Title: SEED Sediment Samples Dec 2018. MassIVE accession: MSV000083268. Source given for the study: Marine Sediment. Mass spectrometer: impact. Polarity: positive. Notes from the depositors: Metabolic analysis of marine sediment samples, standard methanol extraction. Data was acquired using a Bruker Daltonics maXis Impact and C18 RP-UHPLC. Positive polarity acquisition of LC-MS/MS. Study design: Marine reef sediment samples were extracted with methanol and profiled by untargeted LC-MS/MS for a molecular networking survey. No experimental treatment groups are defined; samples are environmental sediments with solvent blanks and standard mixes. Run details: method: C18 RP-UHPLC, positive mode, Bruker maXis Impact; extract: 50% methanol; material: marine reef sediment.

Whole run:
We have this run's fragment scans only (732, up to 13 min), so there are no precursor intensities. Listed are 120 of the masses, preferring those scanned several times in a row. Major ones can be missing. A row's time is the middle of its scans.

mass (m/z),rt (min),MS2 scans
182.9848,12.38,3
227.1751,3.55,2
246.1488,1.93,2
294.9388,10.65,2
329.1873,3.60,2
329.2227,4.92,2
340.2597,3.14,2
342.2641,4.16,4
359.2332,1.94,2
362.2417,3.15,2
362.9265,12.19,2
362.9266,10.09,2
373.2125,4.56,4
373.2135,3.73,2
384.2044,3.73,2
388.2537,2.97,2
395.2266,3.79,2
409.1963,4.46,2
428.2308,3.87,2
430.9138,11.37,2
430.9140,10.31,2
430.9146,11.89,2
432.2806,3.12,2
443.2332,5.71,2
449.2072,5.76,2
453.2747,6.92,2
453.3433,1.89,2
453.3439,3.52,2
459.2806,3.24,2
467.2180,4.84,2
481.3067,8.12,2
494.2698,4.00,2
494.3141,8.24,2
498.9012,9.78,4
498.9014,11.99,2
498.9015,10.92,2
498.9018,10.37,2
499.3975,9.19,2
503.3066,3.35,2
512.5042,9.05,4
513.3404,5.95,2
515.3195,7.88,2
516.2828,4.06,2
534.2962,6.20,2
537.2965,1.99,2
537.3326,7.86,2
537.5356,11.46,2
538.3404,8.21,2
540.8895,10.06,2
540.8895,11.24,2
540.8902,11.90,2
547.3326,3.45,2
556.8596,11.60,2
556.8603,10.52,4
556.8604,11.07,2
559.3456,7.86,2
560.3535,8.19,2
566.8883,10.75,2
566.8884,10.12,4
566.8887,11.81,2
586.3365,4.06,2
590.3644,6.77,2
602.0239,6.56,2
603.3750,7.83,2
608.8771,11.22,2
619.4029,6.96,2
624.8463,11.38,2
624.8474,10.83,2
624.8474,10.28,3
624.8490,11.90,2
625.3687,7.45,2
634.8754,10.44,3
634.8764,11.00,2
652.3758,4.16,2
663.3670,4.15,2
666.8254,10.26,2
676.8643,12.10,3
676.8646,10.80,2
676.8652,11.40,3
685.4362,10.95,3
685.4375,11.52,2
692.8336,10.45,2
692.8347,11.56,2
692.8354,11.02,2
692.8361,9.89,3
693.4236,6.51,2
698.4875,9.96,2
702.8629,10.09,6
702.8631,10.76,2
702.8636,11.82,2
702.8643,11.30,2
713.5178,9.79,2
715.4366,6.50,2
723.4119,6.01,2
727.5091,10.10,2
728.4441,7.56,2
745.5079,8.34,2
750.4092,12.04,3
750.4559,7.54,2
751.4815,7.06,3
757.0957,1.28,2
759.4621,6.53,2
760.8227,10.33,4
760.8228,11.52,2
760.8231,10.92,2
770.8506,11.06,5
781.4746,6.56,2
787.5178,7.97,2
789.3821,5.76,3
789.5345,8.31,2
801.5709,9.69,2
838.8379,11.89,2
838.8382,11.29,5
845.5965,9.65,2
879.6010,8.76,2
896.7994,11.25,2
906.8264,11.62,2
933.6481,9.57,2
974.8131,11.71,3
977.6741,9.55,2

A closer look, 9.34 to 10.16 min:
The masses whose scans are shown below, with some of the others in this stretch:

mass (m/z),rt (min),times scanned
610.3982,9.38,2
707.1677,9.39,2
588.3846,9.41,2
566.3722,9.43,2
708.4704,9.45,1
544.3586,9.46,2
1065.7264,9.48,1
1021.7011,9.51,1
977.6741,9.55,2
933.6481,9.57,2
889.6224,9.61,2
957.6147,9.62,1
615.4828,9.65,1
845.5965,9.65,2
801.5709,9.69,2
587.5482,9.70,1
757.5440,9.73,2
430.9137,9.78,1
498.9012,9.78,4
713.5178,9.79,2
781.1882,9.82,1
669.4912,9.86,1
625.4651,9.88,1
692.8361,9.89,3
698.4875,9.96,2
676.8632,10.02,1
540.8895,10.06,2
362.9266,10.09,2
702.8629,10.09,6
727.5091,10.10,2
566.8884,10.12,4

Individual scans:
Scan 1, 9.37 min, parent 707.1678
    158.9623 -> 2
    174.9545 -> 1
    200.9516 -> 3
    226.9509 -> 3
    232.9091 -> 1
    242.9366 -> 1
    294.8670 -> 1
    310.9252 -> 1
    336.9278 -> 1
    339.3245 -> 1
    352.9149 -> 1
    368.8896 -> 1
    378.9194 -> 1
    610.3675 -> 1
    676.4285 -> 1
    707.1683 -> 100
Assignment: Reads as siloxane background ion. A better scan would help confirm this. (p = 0.93)

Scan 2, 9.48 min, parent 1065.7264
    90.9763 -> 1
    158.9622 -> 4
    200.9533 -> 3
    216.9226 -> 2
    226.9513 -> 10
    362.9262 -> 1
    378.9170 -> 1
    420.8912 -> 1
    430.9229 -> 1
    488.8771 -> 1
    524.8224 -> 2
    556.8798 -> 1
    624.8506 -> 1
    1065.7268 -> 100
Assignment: Best ion formula, uncertain: C56H105O18+. Another ion of the same compound would help confirm this.

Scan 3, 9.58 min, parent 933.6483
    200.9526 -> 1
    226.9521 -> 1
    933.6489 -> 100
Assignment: Best ion formula, uncertain: C48H94NaO15+. Another ion of the same compound would help confirm this.

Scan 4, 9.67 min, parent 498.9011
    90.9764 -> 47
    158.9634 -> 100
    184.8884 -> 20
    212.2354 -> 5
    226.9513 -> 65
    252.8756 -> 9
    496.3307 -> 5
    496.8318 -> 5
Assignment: Reads as salt cluster ion. (p = 0.96)

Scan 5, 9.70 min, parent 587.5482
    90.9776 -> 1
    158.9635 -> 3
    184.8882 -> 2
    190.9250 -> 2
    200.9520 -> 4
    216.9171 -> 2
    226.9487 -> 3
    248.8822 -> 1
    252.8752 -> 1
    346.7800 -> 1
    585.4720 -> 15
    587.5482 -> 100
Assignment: Reads as inorganic or metal-containing ion. (p = 0.80)

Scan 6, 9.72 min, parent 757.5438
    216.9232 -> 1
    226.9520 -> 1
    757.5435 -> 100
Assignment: Best ion formula, uncertain: C40H78NaO11+. Another ion of the same compound would help confirm this.

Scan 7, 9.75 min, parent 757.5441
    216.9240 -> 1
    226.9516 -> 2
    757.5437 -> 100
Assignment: Best ion formula, uncertain: C40H78NaO11+. Another ion of the same compound would help confirm this.

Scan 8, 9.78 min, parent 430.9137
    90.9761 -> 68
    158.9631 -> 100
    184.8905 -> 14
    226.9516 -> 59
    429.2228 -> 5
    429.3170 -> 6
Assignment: Reads as salt cluster ion. (p = 0.84)

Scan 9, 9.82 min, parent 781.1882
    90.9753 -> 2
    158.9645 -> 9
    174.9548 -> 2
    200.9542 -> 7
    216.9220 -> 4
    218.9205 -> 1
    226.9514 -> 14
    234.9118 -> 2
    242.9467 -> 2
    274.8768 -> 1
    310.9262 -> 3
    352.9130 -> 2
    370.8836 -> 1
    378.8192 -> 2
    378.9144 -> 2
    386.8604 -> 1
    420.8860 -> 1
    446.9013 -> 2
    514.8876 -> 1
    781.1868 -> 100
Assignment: Reads as siloxane background ion. A better scan would help confirm this. (p = 0.93)

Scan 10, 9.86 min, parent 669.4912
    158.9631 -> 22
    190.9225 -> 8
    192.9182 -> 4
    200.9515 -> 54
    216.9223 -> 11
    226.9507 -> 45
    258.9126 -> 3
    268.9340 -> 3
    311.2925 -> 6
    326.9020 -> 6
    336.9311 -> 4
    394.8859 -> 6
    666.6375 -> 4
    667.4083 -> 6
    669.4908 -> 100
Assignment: Best ion formula, uncertain: C36H70NaO9+. Another ion of the same compound would help confirm this. Some main peaks are unassigned, so the spectrum may be mixed.

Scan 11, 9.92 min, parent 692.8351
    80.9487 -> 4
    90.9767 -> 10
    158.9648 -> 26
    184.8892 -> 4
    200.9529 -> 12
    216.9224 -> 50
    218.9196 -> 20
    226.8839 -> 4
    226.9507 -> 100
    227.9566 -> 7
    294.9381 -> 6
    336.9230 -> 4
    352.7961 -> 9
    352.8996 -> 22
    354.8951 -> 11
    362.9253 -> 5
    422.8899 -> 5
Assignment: Reads as inorganic or metal-containing ion. (p = 0.80)

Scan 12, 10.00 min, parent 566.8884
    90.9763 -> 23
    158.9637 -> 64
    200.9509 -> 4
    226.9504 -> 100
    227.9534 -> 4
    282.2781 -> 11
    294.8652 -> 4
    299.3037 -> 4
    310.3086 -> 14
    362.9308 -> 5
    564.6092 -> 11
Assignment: Reads as salt cluster ion. (p = 0.80)

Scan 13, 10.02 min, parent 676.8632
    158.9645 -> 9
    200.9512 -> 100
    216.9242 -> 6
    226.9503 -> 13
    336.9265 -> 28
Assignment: Reads as inorganic or metal-containing ion. (p = 0.80)

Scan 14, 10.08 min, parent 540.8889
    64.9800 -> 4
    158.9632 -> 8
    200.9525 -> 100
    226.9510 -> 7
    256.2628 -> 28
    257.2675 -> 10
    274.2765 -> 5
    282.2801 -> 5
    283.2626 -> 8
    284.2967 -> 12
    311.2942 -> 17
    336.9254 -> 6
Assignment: Reads as inorganic or metal-containing ion. (p = 0.80)

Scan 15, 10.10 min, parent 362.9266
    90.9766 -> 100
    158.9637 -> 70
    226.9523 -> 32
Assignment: Reads as salt cluster ion. (p = 0.80)

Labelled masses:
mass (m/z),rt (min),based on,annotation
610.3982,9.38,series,"likely a PEG-type polymer or detergent, in a series with steps of C2H4O"
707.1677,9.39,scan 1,probably a siloxane background ion
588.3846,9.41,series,"likely a PEG-type polymer or detergent, in a series with steps of C2H4O"
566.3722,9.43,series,"likely a PEG-type polymer or detergent, in a series with steps of C2H4O"
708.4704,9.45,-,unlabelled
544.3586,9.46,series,"likely a PEG-type polymer or detergent, in a series with steps of C2H4O"
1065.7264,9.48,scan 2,"tentatively C56H105O18+, in a PEG-type series, so probably a contaminant"
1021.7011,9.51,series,"likely a PEG-type polymer or detergent, in a series with steps of C2H4O"
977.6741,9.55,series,"likely a PEG-type polymer or detergent, in a series with steps of C2H4O"
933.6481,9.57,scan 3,"tentatively C48H94NaO15+, in a PEG-type series, so probably a contaminant"
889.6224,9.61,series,"likely a PEG-type polymer or detergent, in a series with steps of C2H4O"
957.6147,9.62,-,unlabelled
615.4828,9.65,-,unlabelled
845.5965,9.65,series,"likely a PEG-type polymer or detergent, in a series with steps of C2H4O"
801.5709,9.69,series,"likely a PEG-type polymer or detergent, in a series with steps of C2H4O"
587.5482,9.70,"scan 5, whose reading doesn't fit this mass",unlabelled
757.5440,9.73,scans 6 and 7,"tentatively C40H78NaO11+, in a PEG-type series, so probably a contaminant"
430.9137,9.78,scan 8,probably a salt cluster ion
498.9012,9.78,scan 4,probably a salt cluster ion
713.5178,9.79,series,"likely a PEG-type polymer or detergent, in a series with steps of C2H4O"
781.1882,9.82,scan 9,probably a siloxane background ion
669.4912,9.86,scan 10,"tentatively C36H70NaO9+ (the spectrum may be mixed), in a PEG-type series, so probably a contaminant"
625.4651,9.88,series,"likely a PEG-type polymer or detergent, in a series with steps of C2H4O"
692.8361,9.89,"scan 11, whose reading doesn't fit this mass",unlabelled
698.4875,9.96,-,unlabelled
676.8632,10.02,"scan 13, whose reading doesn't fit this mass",unlabelled
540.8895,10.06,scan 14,probably an inorganic or metal-containing ion
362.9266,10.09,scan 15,probably a salt cluster ion
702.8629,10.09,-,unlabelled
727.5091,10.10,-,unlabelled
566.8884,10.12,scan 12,probably a salt cluster ion